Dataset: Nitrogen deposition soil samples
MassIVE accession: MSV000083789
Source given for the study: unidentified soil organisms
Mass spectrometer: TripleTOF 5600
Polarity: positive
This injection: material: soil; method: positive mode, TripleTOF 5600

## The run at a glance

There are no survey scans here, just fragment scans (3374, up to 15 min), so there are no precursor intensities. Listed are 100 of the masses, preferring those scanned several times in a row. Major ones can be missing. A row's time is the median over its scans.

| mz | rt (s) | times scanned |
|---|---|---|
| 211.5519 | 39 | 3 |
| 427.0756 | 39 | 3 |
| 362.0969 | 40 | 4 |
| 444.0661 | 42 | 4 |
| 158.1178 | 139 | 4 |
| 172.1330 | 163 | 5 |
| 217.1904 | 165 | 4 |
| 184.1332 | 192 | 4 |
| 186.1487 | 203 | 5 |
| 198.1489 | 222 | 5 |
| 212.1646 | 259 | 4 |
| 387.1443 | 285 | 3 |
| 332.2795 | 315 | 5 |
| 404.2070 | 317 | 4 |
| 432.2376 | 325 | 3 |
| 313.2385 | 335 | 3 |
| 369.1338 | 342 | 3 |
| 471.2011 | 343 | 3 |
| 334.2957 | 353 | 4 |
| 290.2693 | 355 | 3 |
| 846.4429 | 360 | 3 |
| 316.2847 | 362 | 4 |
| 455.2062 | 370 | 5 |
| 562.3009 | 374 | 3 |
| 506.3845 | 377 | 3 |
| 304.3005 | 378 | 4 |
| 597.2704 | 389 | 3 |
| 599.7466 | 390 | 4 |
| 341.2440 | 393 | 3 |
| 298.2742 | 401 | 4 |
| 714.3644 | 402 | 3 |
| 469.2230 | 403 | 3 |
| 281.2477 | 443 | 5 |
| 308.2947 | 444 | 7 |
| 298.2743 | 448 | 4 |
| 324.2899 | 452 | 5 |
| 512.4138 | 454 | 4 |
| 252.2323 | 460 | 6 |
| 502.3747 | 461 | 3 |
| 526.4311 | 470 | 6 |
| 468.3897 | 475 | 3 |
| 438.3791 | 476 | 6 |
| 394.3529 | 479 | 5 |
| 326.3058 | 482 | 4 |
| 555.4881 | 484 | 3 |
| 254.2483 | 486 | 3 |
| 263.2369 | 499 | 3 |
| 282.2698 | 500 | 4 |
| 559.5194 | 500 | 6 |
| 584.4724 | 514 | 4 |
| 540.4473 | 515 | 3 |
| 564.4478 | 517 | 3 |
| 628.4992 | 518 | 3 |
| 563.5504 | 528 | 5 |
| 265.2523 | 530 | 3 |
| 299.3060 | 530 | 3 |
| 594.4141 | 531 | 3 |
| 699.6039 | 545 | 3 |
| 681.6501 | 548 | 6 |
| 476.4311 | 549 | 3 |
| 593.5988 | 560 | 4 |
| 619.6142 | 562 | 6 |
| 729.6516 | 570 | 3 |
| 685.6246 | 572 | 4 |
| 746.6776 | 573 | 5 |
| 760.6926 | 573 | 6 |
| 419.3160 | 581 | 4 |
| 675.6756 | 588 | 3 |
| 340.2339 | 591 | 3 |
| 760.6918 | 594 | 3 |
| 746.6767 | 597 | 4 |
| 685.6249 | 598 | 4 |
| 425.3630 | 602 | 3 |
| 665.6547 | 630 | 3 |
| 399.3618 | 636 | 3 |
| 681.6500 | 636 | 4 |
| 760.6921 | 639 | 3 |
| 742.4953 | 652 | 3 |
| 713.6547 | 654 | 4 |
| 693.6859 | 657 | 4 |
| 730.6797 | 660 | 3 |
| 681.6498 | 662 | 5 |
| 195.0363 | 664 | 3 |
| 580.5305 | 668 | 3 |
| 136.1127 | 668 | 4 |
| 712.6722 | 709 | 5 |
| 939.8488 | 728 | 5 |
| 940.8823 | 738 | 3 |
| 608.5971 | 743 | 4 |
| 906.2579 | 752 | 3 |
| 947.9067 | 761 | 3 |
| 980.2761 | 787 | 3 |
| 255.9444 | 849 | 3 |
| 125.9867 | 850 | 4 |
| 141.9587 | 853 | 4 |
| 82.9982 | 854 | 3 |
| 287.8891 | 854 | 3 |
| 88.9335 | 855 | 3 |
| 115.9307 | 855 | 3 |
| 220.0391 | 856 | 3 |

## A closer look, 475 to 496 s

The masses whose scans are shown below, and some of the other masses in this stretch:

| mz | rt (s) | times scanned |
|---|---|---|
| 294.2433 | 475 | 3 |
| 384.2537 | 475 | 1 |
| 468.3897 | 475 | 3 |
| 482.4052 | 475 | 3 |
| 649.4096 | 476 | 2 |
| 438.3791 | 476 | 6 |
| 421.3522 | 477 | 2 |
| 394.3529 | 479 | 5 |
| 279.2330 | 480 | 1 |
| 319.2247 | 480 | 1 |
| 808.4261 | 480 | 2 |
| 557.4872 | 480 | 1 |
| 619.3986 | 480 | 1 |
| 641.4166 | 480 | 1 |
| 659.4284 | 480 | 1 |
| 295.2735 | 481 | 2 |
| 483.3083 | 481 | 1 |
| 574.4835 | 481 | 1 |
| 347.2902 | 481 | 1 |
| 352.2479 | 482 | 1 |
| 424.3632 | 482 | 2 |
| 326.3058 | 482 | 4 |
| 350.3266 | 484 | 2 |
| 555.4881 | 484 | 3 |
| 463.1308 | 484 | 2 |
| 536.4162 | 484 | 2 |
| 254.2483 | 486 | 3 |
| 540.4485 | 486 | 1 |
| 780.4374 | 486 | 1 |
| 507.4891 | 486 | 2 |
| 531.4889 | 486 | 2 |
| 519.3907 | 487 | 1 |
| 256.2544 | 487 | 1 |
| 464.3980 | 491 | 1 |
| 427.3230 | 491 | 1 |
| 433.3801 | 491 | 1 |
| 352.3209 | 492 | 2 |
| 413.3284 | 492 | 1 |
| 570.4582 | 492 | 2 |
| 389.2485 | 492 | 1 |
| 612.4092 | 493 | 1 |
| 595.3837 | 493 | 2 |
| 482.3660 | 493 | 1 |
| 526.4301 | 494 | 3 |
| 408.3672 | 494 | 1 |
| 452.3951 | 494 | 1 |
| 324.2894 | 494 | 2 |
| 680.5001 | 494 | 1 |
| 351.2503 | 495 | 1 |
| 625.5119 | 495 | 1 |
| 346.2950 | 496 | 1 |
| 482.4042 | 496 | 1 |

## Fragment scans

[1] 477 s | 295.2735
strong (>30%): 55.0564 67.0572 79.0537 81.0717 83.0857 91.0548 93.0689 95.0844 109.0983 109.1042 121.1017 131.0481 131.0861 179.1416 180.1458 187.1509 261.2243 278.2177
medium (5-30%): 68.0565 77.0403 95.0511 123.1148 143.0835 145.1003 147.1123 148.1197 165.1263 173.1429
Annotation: Ion formula probably C18H35N2O+. This ion alone may not settle the call. Much of the strong signal is not assigned to this ion.

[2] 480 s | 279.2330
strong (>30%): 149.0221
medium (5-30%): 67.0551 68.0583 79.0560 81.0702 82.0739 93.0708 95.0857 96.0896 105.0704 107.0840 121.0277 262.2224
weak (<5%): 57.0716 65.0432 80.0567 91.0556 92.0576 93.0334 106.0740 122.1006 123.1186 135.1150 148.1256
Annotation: Ion formula probably C18H31O2+. Much of the strong signal is not assigned to this ion.

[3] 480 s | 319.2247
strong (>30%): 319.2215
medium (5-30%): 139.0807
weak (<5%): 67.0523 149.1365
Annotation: The ion is C18H32NaO3+. This ion alone may not settle the call.

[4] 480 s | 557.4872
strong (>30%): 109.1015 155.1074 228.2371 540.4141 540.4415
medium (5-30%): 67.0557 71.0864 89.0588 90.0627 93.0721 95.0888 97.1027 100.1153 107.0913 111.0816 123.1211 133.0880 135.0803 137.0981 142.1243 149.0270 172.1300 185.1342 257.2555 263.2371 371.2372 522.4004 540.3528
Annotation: Small ions: 111.0816 C7H11O+, 109.1015 C8H13+, 97.1027 C7H13+, 71.0864 C5H11+, 67.0557 C5H7+. No confident formula. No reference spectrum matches.

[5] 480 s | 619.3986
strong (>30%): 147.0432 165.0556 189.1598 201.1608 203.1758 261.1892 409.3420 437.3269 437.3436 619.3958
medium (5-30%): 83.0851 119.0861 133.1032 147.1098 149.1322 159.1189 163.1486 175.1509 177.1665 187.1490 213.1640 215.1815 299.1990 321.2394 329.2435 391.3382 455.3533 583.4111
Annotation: [M+H]+ of C39H54O6; a weak lead is 3-O-cis-Coumaroylmaslinic acid, CC1(C)CCC2(C(=O)O)CCC3(C)C(=CCC4C5(C)CC(O)C(OC(=O)C=Cc6ccc(O)cc6)C(C)(C)C5CCC43C)C2C1 or something close to it. Likely class: Prenol lipids.
Structure candidates for C39H54O6 [M+H]+, most likely first:
3-O-cis-Coumaroylmaslinic acid, CC1(C)CCC2(C(=O)O)CCC3(C)C(=CCC4C5(C)CC(O)C(OC(=O)C=Cc6ccc(O)cc6)C(C)(C)C5CCC43C)C2C1, p=17%
CC1CCC2(C(=O)O)CCC3(C)C(=CCC4C5(C)CC(O)C(OC(=O)C=Cc6ccc(O)cc6)C(C)(C)C5CCC43C)C2C1C, p=9%
something else, p=74%

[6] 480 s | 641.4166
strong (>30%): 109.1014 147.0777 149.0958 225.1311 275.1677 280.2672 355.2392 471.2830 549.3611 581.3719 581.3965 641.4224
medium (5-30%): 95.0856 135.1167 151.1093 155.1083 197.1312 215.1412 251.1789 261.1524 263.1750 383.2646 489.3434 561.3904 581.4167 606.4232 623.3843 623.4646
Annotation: Precursor loses C2H4O2 to 581.3965. Small ions: 155.1083 C9H15O2+, 109.1014 C8H13+. No confident formula. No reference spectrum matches.

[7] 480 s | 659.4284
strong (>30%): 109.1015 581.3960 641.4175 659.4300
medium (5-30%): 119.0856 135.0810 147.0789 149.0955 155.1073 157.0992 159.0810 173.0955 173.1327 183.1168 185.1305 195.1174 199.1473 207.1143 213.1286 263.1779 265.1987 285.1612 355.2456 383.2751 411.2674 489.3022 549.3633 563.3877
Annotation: Assigned product ions: 641.4175 C42H57O5+, 581.3960 C40H53O3+, 109.1015 C8H13+. [M+H]+ of C42H58O6. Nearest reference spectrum Fucoxanthin, CC(=O)OC1CC(C)(C)C(=C=CC(C)=CC=CC(C)=CC=CC=C(C)C=CC=C(C)C(=O)CC23OC2(C)CC(O)CC3(C)C)C(C)(O)C1; the fit is partial, so an isomer is as likely. Class: Lipids and lipid-like molecules > Prenol lipids.

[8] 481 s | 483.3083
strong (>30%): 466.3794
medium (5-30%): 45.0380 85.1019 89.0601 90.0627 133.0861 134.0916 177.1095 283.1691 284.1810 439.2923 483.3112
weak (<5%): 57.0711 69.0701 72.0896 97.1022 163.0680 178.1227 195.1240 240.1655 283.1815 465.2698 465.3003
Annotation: Ion formula probably C28H44NaO5+. This ion alone may not settle the call. Much of the strong signal is not assigned to this ion.

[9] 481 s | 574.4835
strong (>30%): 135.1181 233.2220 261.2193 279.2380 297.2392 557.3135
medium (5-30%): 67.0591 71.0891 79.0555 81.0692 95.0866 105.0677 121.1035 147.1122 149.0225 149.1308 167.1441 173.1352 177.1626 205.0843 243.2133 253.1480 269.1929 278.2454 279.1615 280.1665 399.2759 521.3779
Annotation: Ion formula probably C36H64NO4+.

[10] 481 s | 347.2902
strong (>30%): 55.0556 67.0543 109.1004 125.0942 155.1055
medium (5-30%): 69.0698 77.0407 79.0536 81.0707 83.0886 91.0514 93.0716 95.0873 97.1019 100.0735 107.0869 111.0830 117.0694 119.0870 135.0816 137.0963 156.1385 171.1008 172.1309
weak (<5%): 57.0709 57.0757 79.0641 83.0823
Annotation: Assigned product ions: 155.1055 C9H15O2+, 109.1004 C8H13+, 67.0543 C5H7+. Ion formula probably C18H39N2O4+.

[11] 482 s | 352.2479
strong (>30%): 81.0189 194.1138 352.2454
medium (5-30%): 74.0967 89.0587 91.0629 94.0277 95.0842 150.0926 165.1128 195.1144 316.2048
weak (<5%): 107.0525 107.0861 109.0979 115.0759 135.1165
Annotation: C18H35NNaO4+; most likely C18H35NO4 as [M+Na]+. No structure assigned. A better scan would help confirm this.
Structure candidates for C18H35NO4 [M+Na]+, most likely first:
CCCCCCCCC1OOC(CCCCCCCC(N)=O)O1 (in silico), p=14%
something else, p=86%

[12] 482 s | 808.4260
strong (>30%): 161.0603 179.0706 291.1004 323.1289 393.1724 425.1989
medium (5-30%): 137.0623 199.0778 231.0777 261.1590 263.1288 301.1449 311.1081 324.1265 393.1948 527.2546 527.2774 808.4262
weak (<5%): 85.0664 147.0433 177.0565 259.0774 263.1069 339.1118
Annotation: Ion formula probably C45H62NO12+.

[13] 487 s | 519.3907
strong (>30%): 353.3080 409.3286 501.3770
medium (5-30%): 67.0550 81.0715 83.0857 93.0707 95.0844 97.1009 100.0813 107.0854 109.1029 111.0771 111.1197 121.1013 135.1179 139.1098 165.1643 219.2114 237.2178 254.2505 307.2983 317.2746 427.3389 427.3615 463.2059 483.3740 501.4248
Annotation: C28H55O8+; most likely C28H54O8 as [M+H]+. No structure assigned. Likely class: Glycerolipids.
Structure candidates for C28H54O8 [M+H]+, most likely first:
O=C(CCCCCCCCCCCCCCCCCCCCC(=O)OCC(O)CO)OCC(O)CO (in silico), p=10%
CC(C)CCCCCCCCCCCCCCCC(CC(=O)OCC(O)CO)C(=O)OCC(O)CO, p=3%
something else, p=87%

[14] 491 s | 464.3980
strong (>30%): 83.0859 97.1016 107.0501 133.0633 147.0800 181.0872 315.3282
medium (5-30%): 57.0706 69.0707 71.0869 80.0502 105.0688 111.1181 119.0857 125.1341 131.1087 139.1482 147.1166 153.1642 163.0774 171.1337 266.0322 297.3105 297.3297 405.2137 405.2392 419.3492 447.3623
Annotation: Small ions: 111.1181 C8H15+, 97.1016 C7H13+, 83.0859 C6H11+, 71.0869 C5H11+, 57.0706 C4H9+. Formula candidates: C25H54NO6+ 0.10. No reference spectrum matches.

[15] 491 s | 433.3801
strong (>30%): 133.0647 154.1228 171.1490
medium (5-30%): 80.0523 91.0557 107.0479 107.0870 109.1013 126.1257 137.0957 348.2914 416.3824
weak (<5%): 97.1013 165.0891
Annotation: Formula candidates: C27H49N2O2+ 0.71. If right, neutral C27H48N2O2, [M+H]+. Under C27H49N2O2+: assigned product ions: 348.2914 C22H38NO2+, 171.1490 C9H19N2O+, 154.1228 C9H16NO+, 133.0647 C9H9O+, 109.1013 C8H13+, 107.0870 C8H11+. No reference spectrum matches.

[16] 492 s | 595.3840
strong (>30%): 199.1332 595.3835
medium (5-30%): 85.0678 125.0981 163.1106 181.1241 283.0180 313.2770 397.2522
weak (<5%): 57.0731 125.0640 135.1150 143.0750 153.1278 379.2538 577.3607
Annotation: The ion is C33H55O9+. This ion alone may not settle the call.

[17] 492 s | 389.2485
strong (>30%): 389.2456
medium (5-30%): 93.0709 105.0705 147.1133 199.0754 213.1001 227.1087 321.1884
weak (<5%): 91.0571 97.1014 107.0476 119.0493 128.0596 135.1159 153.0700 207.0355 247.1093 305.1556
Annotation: Precursor loses C5H8 to 321.1884. Small ions: 105.0705 C8H9+, 97.1014 C7H13+, 93.0709 C7H9+. Formula candidates: C19H37N2O4S+ 0.09. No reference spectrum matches.

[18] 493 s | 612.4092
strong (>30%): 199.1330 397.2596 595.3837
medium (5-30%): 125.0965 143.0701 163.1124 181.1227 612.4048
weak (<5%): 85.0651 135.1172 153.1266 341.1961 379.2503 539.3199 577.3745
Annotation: Fragment formulas: 595.3837 C33H55O9+, 397.2596 C22H37O6+, 199.1330 C11H19O3+, 181.1227 C11H17O2+, 163.1124 C11H15O+, 143.0701 C7H11O3+. C33H58NO9+; most likely C33H54O9 as [M+NH4]+. No structure assigned. Likely class: Macrolides and analogues.
Structure candidates for C33H54O9 [M+NH4]+, most likely first:
CCC1CC2CCC(O2)C(C)C(=O)OC(CC)CC2CCC(O2)C(C)C(=O)OC(CC)CC2CCC(O2)C(C)C(=O)O1 (in silico), p=15%
something else, p=85%

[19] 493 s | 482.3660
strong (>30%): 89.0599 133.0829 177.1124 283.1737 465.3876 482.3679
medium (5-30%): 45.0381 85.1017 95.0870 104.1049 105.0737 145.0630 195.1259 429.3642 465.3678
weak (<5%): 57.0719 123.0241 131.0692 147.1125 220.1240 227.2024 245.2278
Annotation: Small ions: 95.0870 C7H11+, 89.0599 C4H9O2+, 85.1017 C6H13+. Commonly read as 89.0599 (polyethylene glycol unit), though other structures fit. No confident formula. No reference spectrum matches.

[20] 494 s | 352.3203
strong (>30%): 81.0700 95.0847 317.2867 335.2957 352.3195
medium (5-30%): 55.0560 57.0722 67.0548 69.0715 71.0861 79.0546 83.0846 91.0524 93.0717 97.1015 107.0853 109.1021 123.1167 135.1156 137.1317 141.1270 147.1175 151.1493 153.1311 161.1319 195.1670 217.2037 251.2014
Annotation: Fragments: 335.2957 C22H39O2+, 95.0847 C7H11+. The ion is C22H42NO2+.

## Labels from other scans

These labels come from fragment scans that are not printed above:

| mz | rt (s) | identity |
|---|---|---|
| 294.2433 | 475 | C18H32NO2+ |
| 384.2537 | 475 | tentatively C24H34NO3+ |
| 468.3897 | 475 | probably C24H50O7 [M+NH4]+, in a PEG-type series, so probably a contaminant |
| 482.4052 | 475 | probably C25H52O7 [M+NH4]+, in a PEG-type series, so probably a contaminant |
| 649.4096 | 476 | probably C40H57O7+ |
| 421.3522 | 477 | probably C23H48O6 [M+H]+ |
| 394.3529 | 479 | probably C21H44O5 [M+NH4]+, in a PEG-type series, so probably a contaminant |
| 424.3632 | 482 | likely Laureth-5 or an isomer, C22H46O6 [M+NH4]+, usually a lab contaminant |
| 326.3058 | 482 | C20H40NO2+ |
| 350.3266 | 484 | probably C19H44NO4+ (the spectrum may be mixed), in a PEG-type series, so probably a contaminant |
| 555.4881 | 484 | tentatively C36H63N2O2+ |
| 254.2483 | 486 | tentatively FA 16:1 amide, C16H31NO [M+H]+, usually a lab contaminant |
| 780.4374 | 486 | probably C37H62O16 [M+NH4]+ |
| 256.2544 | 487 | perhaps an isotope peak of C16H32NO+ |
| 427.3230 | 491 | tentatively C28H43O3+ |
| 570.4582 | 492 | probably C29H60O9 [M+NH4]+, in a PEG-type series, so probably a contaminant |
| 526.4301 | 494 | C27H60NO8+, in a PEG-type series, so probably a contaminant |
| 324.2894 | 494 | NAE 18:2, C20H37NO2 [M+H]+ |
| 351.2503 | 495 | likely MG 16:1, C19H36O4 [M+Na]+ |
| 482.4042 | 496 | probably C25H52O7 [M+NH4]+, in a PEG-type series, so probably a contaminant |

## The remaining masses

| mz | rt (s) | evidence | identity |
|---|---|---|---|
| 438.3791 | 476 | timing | probably [M+NH4]+ of the molecule that gives 421.3522 (C23H48O6) |
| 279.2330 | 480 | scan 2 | tentatively C18H31O2+ (the spectrum may be mixed) |
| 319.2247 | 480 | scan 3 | probably C18H32NaO3+ |
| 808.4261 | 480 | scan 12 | tentatively C45H62NO12+ |
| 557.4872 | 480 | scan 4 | unassigned |
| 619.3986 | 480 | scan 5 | tentatively 3-O-cis-Coumaroylmaslinic acid or an isomer, C39H54O6 [M+H]+ |
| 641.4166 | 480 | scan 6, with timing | probably [M+H-H2O]+ of the molecule that gives 659.4284 (tentatively Fucoxanthin or an isomer) |
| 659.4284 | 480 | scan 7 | tentatively Fucoxanthin or an isomer, C42H58O6 [M+H]+ |
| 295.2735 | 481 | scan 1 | tentatively C18H35N2O+ (the spectrum may be mixed) |
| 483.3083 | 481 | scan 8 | tentatively C28H44NaO5+ (the spectrum may be mixed) |
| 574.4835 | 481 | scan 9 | tentatively C36H64NO4+ |
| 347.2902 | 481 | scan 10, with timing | probably [M+NH4]+ of the molecule that gives 352.2479 (C18H35NO4) |
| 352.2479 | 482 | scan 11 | probably C18H35NO4 [M+Na]+ |
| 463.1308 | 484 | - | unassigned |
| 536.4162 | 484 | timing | probably [M+NH4]+ of the molecule that gives 519.3907 (C28H54O8) |
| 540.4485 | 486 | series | likely an ethoxylated polymer, one of a series with steps of C2H4O |
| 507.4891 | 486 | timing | probably [2M+H]+ of the molecule that gives 254.2483 (tentatively FA 16:1 amide), usually a lab contaminant |
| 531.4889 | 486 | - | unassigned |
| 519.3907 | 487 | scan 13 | probably C28H54O8 [M+H]+ |
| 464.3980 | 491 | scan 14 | unassigned |
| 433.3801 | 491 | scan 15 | unassigned |
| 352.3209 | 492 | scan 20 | C22H42NO2+ |
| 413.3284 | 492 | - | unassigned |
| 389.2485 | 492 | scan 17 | unassigned |
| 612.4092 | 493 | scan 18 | probably C33H54O9 [M+NH4]+ |
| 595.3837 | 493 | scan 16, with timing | probably [M+H]+ of the molecule that gives 612.4092 (C33H54O9) |
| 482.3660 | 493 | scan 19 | unassigned |
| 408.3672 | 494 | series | likely an ethoxylated polymer, one of a series with steps of C2H4O |
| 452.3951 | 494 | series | likely an ethoxylated polymer, one of a series with steps of C2H4O |
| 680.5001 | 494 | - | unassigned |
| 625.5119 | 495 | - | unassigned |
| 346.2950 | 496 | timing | probably [M+NH4]+ of the molecule that gives 351.2503 (likely MG 16:1) |

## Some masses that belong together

- At 477 s, 2 masses probably come from one molecule, C23H48O6: 421.3522 [M+H]+ and 438.3791 [M+NH4]+.
- At 480 s, 2 masses probably come from one molecule, tentatively Fucoxanthin or an isomer (C42H58O6): 659.4284 [M+H]+ and 641.4166 [M+H-H2O]+.
- At 482 s, 2 masses probably come from one molecule, C18H35NO4: 352.2479 [M+Na]+ and 347.2902 [M+NH4]+.
- At 486 s, 2 masses probably come from one molecule, tentatively FA 16:1 amide (C16H31NO), usually a lab contaminant: 254.2483 [M+H]+ and 507.4891 [2M+H]+.
- At 487 s, 2 masses probably come from one molecule, C28H54O8: 519.3907 [M+H]+ and 536.4162 [M+NH4]+.
- At 493 s, 2 masses probably come from one molecule, C33H54O9: 612.4092 [M+NH4]+ and 595.3837 [M+H]+.
- At 495 s, 2 masses probably come from one molecule, likely MG 16:1 (C19H36O4): 351.2503 [M+Na]+ and 346.2950 [M+NH4]+.